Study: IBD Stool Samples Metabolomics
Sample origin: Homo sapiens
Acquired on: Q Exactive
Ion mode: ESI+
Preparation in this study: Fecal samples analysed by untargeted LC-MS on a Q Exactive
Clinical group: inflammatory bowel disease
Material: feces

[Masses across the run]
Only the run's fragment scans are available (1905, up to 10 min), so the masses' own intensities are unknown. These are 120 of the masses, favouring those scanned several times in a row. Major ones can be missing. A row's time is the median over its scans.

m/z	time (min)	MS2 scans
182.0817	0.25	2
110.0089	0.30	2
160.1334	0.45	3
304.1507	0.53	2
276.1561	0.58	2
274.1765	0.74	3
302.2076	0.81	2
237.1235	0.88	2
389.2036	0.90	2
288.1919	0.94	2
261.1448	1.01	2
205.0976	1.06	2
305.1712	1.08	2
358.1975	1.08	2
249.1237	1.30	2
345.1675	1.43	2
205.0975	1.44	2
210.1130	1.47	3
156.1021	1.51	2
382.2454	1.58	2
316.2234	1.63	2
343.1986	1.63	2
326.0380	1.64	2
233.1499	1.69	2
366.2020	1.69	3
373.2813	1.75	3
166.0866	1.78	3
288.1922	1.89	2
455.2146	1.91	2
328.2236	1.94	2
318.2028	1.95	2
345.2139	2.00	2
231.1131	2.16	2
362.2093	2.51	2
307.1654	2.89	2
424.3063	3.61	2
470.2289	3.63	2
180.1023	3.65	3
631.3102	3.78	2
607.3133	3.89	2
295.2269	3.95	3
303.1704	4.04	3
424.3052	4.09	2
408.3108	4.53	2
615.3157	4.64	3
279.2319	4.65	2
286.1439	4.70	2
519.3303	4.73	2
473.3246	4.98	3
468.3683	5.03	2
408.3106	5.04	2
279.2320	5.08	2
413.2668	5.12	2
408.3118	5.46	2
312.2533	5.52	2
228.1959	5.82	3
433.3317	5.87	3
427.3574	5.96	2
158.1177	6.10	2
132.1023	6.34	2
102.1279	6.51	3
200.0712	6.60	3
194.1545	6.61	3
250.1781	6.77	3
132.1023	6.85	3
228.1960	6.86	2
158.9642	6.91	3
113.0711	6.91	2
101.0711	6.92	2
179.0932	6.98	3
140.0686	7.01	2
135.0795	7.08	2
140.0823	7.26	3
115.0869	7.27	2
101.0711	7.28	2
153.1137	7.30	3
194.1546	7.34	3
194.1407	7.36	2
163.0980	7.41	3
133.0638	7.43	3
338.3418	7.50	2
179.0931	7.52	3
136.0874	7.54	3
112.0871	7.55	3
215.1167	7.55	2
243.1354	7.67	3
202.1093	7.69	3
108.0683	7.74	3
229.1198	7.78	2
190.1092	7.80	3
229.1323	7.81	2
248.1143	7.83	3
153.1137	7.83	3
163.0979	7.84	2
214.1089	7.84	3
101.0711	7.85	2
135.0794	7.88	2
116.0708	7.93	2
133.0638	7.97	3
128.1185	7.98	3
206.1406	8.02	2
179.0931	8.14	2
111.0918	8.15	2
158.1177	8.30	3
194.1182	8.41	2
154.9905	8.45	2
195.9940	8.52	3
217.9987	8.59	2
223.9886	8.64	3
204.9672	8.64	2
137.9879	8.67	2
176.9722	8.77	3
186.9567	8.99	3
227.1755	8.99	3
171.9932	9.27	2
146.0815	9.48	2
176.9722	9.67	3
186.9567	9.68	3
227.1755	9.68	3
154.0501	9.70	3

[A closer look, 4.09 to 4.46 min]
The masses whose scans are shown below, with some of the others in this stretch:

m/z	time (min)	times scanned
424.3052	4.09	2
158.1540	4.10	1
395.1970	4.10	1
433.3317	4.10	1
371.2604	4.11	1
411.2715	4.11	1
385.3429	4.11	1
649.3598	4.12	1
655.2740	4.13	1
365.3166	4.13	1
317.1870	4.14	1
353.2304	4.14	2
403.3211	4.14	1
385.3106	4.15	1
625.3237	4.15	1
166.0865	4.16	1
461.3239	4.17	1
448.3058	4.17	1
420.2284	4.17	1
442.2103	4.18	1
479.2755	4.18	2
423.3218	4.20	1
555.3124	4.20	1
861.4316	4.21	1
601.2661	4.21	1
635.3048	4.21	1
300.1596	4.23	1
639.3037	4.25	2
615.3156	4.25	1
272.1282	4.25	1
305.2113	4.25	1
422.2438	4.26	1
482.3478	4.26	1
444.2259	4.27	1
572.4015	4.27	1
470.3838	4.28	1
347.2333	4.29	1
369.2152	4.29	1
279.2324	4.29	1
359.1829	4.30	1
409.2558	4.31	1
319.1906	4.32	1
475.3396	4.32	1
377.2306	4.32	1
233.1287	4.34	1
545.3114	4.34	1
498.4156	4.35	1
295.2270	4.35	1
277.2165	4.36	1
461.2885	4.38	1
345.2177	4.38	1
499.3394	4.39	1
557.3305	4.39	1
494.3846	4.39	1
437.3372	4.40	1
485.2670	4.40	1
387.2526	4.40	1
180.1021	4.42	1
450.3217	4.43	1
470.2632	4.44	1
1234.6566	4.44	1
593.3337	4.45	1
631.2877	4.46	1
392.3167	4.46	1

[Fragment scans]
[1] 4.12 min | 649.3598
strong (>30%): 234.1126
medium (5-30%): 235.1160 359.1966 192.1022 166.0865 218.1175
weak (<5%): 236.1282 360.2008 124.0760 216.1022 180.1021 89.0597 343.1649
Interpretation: Formula candidates: C36H49N4O7+, score 0.09.

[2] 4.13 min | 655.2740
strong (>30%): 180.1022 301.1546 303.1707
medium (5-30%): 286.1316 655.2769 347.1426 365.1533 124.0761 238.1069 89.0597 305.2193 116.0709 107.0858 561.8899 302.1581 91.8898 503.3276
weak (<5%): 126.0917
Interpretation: Low-mass fragments fit 124.0761 C7H10NO+, 116.0709 C5H10NO2+, 107.0858 C8H11+, 89.0597 C4H9O2+.

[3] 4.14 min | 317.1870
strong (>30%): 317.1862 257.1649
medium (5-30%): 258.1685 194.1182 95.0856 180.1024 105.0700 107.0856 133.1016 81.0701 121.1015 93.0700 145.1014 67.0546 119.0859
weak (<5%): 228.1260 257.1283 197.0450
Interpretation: Ion C18H25N2O3+, likely [M+H]+ of C18H24N2O3; structure open.
Peak assignments:
  67.0546 C5H7+
  81.0701 C6H9+
  93.0700 C7H9+
  95.0856 C7H11+
  105.0700 C8H9+
  107.0856 C8H11+
  119.0859 C9H11+ loss of C9H14N2O3
  121.1015 C9H13+ loss of C9H12N2O3
  133.1016 C10H13+ loss of C8H12N2O3
  145.1014 C11H13+ loss of C7H12N2O3
  180.1024 C10H14NO2+ loss of C8H11NO
  194.1182 C11H16NO2+ loss of C7H9NO
  257.1283 C15H17N2O2+ loss of C3H8O
  257.1649 C16H21N2O+ loss of C2H4O2
  317.1862 C18H25N2O3+ (precursor)

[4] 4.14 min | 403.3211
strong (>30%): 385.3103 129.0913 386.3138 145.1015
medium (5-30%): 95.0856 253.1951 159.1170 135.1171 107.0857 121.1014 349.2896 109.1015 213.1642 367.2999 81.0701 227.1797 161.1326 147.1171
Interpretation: [M+H-2H2O]+ of C26H46O5; a weak lead is CC(CCC(O)CCO)C1CCC2C3C(O)CC4CC(O)CCC4(C)C3CC(O)C12C or something close to it. Class: Steroids and steroid derivatives.
Peak assignments:
  81.0701 C6H9+
  95.0856 C7H11+
  107.0857 C8H11+
  109.1015 C8H13+
  121.1014 C9H13+
  129.0913 C7H13O2+
  135.1171 C10H15+
  145.1015 C11H13+
  147.1171 C11H15+
  159.1170 C12H15+
  161.1326 C12H17+
  213.1642 C16H21+ loss of C10H22O3
  227.1797 C17H23+ loss of C9H20O3
  349.2896 C26H37+ loss of 3 H2O
  367.2999 C26H39O+ loss of 2 H2O
  385.3103 C26H41O2+ loss of H2O

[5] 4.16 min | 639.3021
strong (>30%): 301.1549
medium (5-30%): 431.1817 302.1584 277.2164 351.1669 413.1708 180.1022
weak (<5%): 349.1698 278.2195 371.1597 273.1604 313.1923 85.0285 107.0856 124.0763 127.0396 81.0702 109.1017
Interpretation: Ion formula probably C33H43N4O9+. This ion alone may not settle the call.
Peak assignments:
  85.0285 C4H5O2+
  107.0856 C8H11+
  180.1022 C10H14NO2+
  273.1604 C16H21N2O2+
  277.2164 C18H29O2+
  301.1549 C17H21N2O3+
  313.1923 C19H25N2O2+
  349.1698 C25H21N2+
  351.1669 C16H23N4O5+
  371.1597 C20H23N2O5+
  413.1708 C22H25N2O6+
  431.1817 C22H27N2O7+

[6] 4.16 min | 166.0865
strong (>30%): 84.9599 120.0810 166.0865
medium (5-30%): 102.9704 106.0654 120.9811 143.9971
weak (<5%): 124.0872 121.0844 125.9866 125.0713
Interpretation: Composition C9H12NO2+; not identified further. Some main peaks are unassigned, so the spectrum may be mixed.

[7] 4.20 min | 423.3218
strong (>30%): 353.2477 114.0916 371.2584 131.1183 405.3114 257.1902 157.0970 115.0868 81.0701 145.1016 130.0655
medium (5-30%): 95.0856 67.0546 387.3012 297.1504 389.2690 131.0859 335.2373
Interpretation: Ion formula probably C24H43N2O4+.
Peak assignments:
  67.0546 C5H7+
  81.0701 C6H9+
  95.0856 C7H11+
  114.0916 C6H12NO+
  115.0868 C5H11N2O+
  130.0655 C9H8N+
  131.0859 C10H11+
  131.1183 C6H15N2O+
  145.1016 C11H13+
  157.0970 C7H13N2O2+
  387.3012 C24H39N2O2+ loss of 2 H2O
  405.3114 C24H41N2O3+ loss of H2O

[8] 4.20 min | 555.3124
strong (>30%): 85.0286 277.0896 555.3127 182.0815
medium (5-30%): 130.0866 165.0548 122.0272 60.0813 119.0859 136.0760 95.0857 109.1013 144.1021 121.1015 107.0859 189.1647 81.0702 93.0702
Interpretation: Low-mass fragments fit 144.1021 C7H14NO2+, 136.0760 C8H10NO+, 130.0866 C6H12NO2+, 121.1015 C9H13+, 119.0859 C9H11+, 109.1013 C8H13+, 107.0859 C8H11+, 95.0857 C7H11+, 93.0702 C7H9+, 85.0286 C4H5O2+, 81.0702 C6H9+, 60.0813 C3H10N+.

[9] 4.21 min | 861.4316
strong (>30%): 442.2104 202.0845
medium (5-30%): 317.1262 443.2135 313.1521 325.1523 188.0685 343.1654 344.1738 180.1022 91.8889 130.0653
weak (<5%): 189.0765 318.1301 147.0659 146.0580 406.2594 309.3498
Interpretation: Ion formula probably C50H58N6NaO6+.
Peak assignments:
  130.0653 C9H8N+
  180.1022 C10H14NO2+
  188.0685 C9H11NNaO2+
  202.0845 C10H13NNaO2+
  317.1262 C18H18N2NaO2+
  344.1738 C20H23N3NaO+

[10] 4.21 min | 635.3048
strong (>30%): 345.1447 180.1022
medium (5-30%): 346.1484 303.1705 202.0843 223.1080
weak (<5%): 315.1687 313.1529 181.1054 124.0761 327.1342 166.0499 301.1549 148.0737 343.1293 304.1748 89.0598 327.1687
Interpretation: Ion C34H43N4O8+, likely [M+H]+ of C34H42N4O8; structure open.
Peak assignments:
  180.1022 C10H14NO2+
  223.1080 C11H15N2O3+
  303.1705 C17H23N2O3+
  345.1447 C18H21N2O5+

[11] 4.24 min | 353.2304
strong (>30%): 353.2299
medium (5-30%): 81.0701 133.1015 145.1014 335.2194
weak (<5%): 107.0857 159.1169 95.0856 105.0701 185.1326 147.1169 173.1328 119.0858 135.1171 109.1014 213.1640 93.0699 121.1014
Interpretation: Ion formula probably C18H34NaO5+.
Peak assignments:
  81.0701 C6H9+
  93.0699 C7H9+
  95.0856 C7H11+
  105.0701 C8H9+
  107.0857 C8H11+
  109.1014 C8H13+
  119.0858 C9H11+
  121.1014 C9H13+
  133.1015 C10H13+
  135.1171 C10H15+
  145.1014 C11H13+
  147.1169 C11H15+
  159.1169 C12H15+
  173.1328 C13H17+
  185.1326 C14H17+
  213.1640 C16H21+
  335.2194 C18H32NaO4+ loss of H2O
  353.2299 C18H34NaO5+ (precursor)

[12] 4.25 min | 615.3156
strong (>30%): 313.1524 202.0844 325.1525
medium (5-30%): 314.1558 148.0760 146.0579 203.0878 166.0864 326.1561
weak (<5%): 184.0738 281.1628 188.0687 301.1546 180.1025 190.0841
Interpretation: [M+Na]+ of C33H44N4O6, probably Urobilinogen, CCC1=C(C)C(Cc2[nH]c(Cc3[nH]c(CC4NC(=O)C(C)=C4CC)c(C)c3CCC(=O)O)c(CCC(=O)O)c2C)NC1=O.
Peak assignments:
  146.0579 C7H9NNaO+
  148.0760 C9H10NO+
  166.0864 C9H12NO2+
  202.0844 C10H13NNaO2+
  313.1524 C16H22N2NaO3+
  325.1525 C17H22N2NaO3+
Chance of each structure for C33H44N4O6 [M+Na]+:
  Urobilinogen, CCC1=C(C)C(Cc2[nH]c(Cc3[nH]c(CC4NC(=O)C(C)=C4CC)c(C)c3CCC(=O)O)c(CCC(=O)O)c2C)NC1=O: 0.72
  CCC1=C(C)C(Cc2[nH]c(Cc3[nH]c(CC4NC(=O)C(CC)=C4C)c(C)c3CCC(=O)O)c(CCC(=O)O)c2C)NC1=O: 0.08
  other: 0.20

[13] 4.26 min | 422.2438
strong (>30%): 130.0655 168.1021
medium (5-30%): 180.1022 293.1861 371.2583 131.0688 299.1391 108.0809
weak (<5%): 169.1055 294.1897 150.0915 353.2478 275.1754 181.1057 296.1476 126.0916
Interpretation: Ion C25H32N3O3+, likely [M+H]+ of C25H31N3O3; structure open.
Peak assignments:
  108.0809 C7H10N+
  130.0655 C9H8N+
  150.0915 C9H12NO+
  168.1021 C9H14NO2+
  180.1022 C10H14NO2+
  293.1861 C16H25N2O3+ loss of C9H7N
  299.1391 C17H19N2O3+ loss of C8H13N

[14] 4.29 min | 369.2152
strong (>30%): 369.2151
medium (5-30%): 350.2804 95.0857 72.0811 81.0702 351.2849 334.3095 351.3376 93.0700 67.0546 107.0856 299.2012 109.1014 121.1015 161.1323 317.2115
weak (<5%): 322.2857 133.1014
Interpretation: Ion C20H30N2NaO3+, likely [M+Na]+ of C20H30N2O3; structure open. This ion alone may not settle the call.
Peak assignments:
  67.0546 C5H7+
  72.0811 C4H10N+
  81.0702 C6H9+
  93.0700 C7H9+
  95.0857 C7H11+
  107.0856 C8H11+
  109.1014 C8H13+
  121.1015 C9H13+
  133.1014 C10H13+
  161.1323 C12H17+
  299.2012 C20H27O2+ loss of H3N2NaO
  317.2115 C20H29O3+ loss of HN2Na
  369.2151 C20H30N2NaO3+ (precursor)

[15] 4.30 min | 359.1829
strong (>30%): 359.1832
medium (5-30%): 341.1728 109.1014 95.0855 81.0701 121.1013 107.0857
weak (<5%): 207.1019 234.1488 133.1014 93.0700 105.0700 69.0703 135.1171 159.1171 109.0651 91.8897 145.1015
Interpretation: Losses from the precursor: H2O to 341.1728. Low-mass fragments fit 159.1171 C12H15+, 145.1015 C11H13+, 135.1171 C10H15+, 133.1014 C10H13+, 121.1013 C9H13+, 109.1014 C8H13+, 109.0651 C7H9O+, 107.0857 C8H11+, 105.0700 C8H9+, 95.0855 C7H11+, 93.0700 C7H9+, 81.0701 C6H9+, 69.0703 C5H9+.

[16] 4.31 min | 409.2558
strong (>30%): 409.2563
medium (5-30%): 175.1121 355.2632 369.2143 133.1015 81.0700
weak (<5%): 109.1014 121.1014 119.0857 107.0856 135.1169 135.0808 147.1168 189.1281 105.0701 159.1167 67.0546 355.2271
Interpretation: Low-mass fragments fit 159.1167 C12H15+, 147.1168 C11H15+, 135.1169 C10H15+, 135.0808 C9H11O+, 133.1015 C10H13+, 121.1014 C9H13+, 119.0857 C9H11+, 109.1014 C8H13+, 107.0856 C8H11+, 105.0701 C8H9+, 81.0700 C6H9+, 67.0546 C5H7+.

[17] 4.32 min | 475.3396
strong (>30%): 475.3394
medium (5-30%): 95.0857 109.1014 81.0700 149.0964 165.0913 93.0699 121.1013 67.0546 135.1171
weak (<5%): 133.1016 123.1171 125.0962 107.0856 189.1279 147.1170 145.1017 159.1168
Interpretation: Ion C27H48NaO5+, likely [M+Na]+ of C27H48O5; structure open.
Peak assignments:
  67.0546 C5H7+
  81.0700 C6H9+
  93.0699 C7H9+
  95.0857 C7H11+
  107.0856 C8H11+
  109.1014 C8H13+
  121.1013 C9H13+
  123.1171 C9H15+
  125.0962 C8H13O+
  133.1016 C10H13+
  135.1171 C10H15+
  145.1017 C11H13+
  147.1170 C11H15+
  149.0964 C10H13O+
  159.1168 C12H15+
  165.0913 C10H13O2+
  189.1279 C13H17O+
  475.3394 C27H48NaO5+ (precursor)

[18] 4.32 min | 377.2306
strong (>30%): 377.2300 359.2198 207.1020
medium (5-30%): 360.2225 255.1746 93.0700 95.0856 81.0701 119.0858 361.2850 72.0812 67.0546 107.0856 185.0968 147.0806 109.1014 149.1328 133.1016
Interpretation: Losses from the precursor: H2O to 359.2198. Low-mass fragments fit 149.1328 C11H17+, 133.1016 C10H13+, 119.0858 C9H11+, 109.1014 C8H13+, 107.0856 C8H11+, 95.0856 C7H11+, 93.0700 C7H9+, 81.0701 C6H9+, 72.0812 C4H10N+, 67.0546 C5H7+.

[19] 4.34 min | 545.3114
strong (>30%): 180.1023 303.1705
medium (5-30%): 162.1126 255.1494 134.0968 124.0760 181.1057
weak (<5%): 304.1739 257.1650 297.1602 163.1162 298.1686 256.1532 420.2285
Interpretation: Ion C32H41N4O4+, likely [M+H]+ of C32H40N4O4; structure open.
Peak assignments:
  124.0760 C7H10NO+
  134.0968 C9H12N+
  162.1126 C7H16NO3+
  180.1023 C10H14NO2+
  255.1494 C16H19N2O+
  257.1650 C16H21N2O+
  303.1705 C17H23N2O3+

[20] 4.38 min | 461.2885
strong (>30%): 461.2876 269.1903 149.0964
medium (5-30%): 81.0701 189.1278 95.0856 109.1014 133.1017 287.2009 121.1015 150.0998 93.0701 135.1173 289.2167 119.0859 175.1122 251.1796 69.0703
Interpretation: Ion C25H42NaO6+, likely [M+Na]+ of C25H42O6; structure open.
Peak assignments:
  69.0703 C5H9+
  81.0701 C6H9+
  93.0701 C7H9+
  95.0856 C7H11+
  109.1014 C8H13+
  119.0859 C9H11+
  121.1015 C9H13+
  133.1017 C10H13+
  135.1173 C10H15+
  149.0964 C10H13O+
  175.1122 C12H15O+
  189.1278 C13H17O+
  251.1796 C19H23+
  287.2009 C19H27O2+
  289.2167 C19H29O2+ loss of C6H13NaO4
  461.2876 C25H42NaO6+ (precursor)

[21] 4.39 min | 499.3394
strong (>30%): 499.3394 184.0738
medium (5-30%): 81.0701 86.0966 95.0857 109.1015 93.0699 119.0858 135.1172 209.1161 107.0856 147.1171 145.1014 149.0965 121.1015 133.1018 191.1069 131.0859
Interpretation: Low-mass fragments fit 149.0965 C10H13O+, 147.1171 C11H15+, 145.1014 C11H13+, 135.1172 C10H15+, 133.1018 C10H13+, 131.0859 C10H11+, 121.1015 C9H13+, 119.0858 C9H11+, 109.1015 C8H13+, 107.0856 C8H11+, 95.0857 C7H11+, 93.0699 C7H9+, 86.0966 C5H12N+, 81.0701 C6H9+.

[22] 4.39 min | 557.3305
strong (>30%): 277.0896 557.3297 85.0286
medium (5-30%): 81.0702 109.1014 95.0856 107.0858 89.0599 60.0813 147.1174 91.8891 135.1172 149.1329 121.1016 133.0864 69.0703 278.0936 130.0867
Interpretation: Low-mass fragments fit 149.1329 C11H17+, 147.1174 C11H15+, 135.1172 C10H15+, 133.0864 C6H13O3+, 130.0867 C6H12NO2+, 121.1016 C9H13+, 109.1014 C8H13+, 107.0858 C8H11+, 95.0856 C7H11+, 89.0599 C4H9O2+, 85.0286 C4H5O2+, 81.0702 C6H9+, 69.0703 C5H9+, 60.0813 C3H10N+.

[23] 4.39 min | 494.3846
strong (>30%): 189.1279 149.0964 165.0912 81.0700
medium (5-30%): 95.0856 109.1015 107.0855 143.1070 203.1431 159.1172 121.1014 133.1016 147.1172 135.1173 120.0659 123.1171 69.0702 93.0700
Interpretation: Composition C29H52NO5+; not identified further.
Peak assignments:
  69.0702 C5H9+
  81.0700 C6H9+
  93.0700 C7H9+
  95.0856 C7H11+
  107.0855 C8H11+
  109.1015 C8H13+
  121.1014 C9H13+
  123.1171 C9H15+
  133.1016 C10H13+
  135.1173 C10H15+
  143.1070 C8H15O2+
  147.1172 C11H15+
  149.0964 C10H13O+
  159.1172 C12H15+
  165.0912 C10H13O2+
  189.1279 C13H17O+
  203.1431 C14H19O+

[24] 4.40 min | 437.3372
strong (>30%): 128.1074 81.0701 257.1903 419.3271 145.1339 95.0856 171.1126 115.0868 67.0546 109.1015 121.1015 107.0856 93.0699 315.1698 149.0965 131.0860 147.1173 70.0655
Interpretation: Ion C25H45N2O4+, likely [M+H]+ of C25H44N2O4; structure open.
Peak assignments:
  67.0546 C5H7+
  70.0655 C4H8N+
  81.0701 C6H9+
  93.0699 C7H9+
  95.0856 C7H11+
  107.0856 C8H11+
  109.1015 C8H13+
  115.0868 C5H11N2O+
  121.1015 C9H13+
  128.1074 C7H14NO+
  131.0860 C10H11+
  145.1339 C7H17N2O+
  147.1173 C11H15+
  149.0965 C10H13O+
  171.1126 C8H15N2O2+
  419.3271 C25H43N2O3+ loss of H2O

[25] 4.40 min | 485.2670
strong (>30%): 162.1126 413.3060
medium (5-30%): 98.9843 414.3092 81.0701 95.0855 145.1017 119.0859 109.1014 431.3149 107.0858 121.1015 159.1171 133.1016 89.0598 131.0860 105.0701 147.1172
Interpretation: Low-mass fragments fit 162.1126 C7H16NO3+, 159.1171 C12H15+, 147.1172 C11H15+, 145.1017 C11H13+, 133.1016 C10H13+, 131.0860 C10H11+, 121.1015 C9H13+, 119.0859 C9H11+, 109.1014 C8H13+, 107.0858 C8H11+, 105.0701 C8H9+, 95.0855 C7H11+, 89.0598 C4H9O2+, 81.0701 C6H9+.

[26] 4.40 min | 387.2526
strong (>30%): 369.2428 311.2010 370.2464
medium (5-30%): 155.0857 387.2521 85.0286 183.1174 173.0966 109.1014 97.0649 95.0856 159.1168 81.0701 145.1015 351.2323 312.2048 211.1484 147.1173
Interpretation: Composition C24H35O4+; not identified further.
Peak assignments:
  81.0701 C6H9+
  85.0286 C4H5O2+
  95.0856 C7H11+
  97.0649 C6H9O+
  109.1014 C8H13+
  145.1015 C11H13+
  147.1173 C11H15+
  155.0857 C12H11+
  159.1168 C12H15+
  173.0966 C12H13O+
  183.1174 C14H15+
  211.1484 C16H19+ loss of C8H16O4
  311.2010 C21H27O2+ loss of C3H8O2
  351.2323 C24H31O2+ loss of 2 H2O
  369.2428 C24H33O3+ loss of H2O
  387.2521 C24H35O4+ (precursor)
Chance of each structure:
  12alpha-hydroxy-3-oxochola-4,6-dien-24-oate, CC(CCC(=O)O)C1CCC2C3C=CC4=CC(=O)CCC4(C)C3CC(O)C12C as [M+H]+: 0.30
  7alpha,12alpha-dihydroxy-3-oxochol-4-en-24-oate, CC(CCC(=O)O)C1CCC2C3C(O)CC4=CC(=O)CCC4(C)C3CC(O)C12C as [M+H-H2O]+: 0.05
  other: 0.65

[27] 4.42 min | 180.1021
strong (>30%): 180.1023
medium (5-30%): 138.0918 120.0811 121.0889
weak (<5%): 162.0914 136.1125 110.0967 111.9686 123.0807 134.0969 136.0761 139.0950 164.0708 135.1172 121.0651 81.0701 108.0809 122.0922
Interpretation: Composition C10H14NO2+; not identified further.
Peak assignments:
  81.0701 C6H9+ loss of C4H5NO2
  108.0809 C7H10N+ loss of C3H4O2
  110.0967 C7H12N+ loss of C3H2O2
  120.0811 C8H10N+ loss of C2H4O2
  121.0651 C8H9O+ loss of C2H5NO
  121.0889 C8H11N+•
  123.0807 C8H11O+ loss of C2H3NO
  134.0969 C9H12N+ loss of CH2O2
  136.0761 C8H10NO+ loss of C2H4O
  136.1125 C9H14N+ loss of CO2
  138.0918 C8H12NO+ loss of C2H2O
  162.0914 C10H12NO+ loss of H2O
  164.0708 C9H10NO2+ loss of CH4
  180.1023 C10H14NO2+ (precursor)

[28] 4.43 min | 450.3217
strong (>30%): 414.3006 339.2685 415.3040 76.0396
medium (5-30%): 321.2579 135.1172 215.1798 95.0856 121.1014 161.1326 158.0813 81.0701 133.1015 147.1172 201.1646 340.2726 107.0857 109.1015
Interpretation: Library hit: Glycoursodeoxycholic acid; C26H43NO5; [M+H]+; CC(CCC(=O)NCC(=O)O)C1CCC2C3C(O)CC4CC(O)CCC4(C)C3CCC12C. The isomer glycodeoxycholic acid (CC(CCC(=O)NCC(=O)O)C1CCC2C3CCC4CC(O)CCC4(C)C3CC(O)C12C) fits about as well.
Peak assignments:
  76.0396 C2H6NO2+
  81.0701 C6H9+
  95.0856 C7H11+
  107.0857 C8H11+
  109.1015 C8H13+
  121.1014 C9H13+
  133.1015 C10H13+
  135.1172 C10H15+
  147.1172 C11H15+
  158.0813 C7H12NO3+
  161.1326 C12H17+
  201.1646 C15H21+
  215.1798 C16H23+
  321.2579 C24H33+
  339.2685 C24H35O+
  414.3006 C26H40NO3+ loss of 2 H2O

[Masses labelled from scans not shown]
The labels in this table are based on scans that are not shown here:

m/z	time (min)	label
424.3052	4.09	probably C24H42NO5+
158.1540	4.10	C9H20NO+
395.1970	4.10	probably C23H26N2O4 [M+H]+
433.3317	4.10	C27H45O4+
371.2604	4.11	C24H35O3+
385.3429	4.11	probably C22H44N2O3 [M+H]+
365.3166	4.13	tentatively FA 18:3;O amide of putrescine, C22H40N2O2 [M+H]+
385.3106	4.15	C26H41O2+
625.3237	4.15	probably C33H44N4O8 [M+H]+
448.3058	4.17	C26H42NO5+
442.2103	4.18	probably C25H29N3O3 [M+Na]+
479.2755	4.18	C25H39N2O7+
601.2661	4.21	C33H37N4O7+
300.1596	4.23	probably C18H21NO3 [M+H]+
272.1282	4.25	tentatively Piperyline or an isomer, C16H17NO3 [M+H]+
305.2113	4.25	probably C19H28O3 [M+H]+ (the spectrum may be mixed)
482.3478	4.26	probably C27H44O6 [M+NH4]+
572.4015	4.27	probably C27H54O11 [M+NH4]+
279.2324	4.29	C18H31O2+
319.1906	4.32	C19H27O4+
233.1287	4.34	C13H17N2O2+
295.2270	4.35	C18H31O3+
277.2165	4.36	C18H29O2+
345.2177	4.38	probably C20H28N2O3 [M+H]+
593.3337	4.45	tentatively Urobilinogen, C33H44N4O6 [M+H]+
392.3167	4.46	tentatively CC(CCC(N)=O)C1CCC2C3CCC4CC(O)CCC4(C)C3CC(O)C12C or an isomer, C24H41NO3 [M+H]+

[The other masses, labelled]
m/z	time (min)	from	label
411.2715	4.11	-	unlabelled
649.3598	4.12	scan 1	unlabelled
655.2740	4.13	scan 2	unlabelled
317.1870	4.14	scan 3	probably C18H24N2O3 [M+H]+
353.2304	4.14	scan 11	tentatively C18H34NaO5+
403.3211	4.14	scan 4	tentatively CC(CCC(O)CCO)C1CCC2C3C(O)CC4CC(O)CCC4(C)C3CC(O)C12C or an isomer, C26H46O5 [M+H-2H2O]+
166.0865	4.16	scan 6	probably C9H12NO2+ (the spectrum may be mixed)
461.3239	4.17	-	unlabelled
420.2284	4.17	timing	probably [M+H]+ of the molecule that gives 442.2103 (C25H29N3O3)
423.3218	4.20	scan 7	tentatively C24H43N2O4+
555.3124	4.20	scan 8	unlabelled
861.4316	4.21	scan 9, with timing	probably [2M+Na]+ of the molecule that gives 442.2103 (C25H29N3O3)
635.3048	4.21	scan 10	probably C34H42N4O8 [M+H]+
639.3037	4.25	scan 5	tentatively C33H43N4O9+
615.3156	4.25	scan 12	likely Urobilinogen, C33H44N4O6 [M+Na]+
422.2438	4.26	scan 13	probably C25H31N3O3 [M+H]+
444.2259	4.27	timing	probably [M+Na]+ of the molecule that gives 422.2438 (C25H31N3O3)
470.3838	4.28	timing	probably [M+NH4]+ of the molecule that gives 475.3396 (C27H48O5)
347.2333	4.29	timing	probably [M+H]+ of the molecule that gives 369.2152 (C20H30N2O3)
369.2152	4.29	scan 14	probably C20H30N2O3 [M+Na]+
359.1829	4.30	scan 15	unlabelled
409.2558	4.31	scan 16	unlabelled
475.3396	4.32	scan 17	probably C27H48O5 [M+Na]+
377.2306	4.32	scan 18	unlabelled
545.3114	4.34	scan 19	probably C32H40N4O4 [M+H]+
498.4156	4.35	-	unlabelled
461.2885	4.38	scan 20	probably C25H42O6 [M+Na]+
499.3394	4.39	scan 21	unlabelled
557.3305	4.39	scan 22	unlabelled
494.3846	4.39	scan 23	C29H52NO5+
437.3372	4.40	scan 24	probably C25H44N2O4 [M+H]+
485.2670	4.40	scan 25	unlabelled
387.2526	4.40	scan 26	C24H35O4+
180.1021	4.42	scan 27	C10H14NO2+
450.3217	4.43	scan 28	putatively Glycoursodeoxycholic acid or an isomer, C26H43NO5 [M+H]+
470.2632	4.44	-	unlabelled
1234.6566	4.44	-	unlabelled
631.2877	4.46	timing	probably [M+K]+ of the molecule that gives 593.3337 (tentatively Urobilinogen)

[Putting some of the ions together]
- At 4.18 min, 3 masses probably come from one molecule, C25H29N3O3: 442.2103 [M+Na]+, 420.2284 [M+H]+ and 861.4316 [2M+Na]+.
- At 4.26 min, 2 masses probably come from one molecule, C25H31N3O3: 422.2438 [M+H]+ and 444.2259 [M+Na]+.
- At 4.29 min, 2 masses probably come from one molecule, C20H30N2O3: 369.2152 [M+Na]+ and 347.2333 [M+H]+.
- At 4.32 min, 2 masses probably come from one molecule, C27H48O5: 475.3396 [M+Na]+ and 470.3838 [M+NH4]+.
- At 4.45 min, 2 masses probably come from one molecule, tentatively Urobilinogen (C33H44N4O6): 593.3337 [M+H]+ and 631.2877 [M+K]+.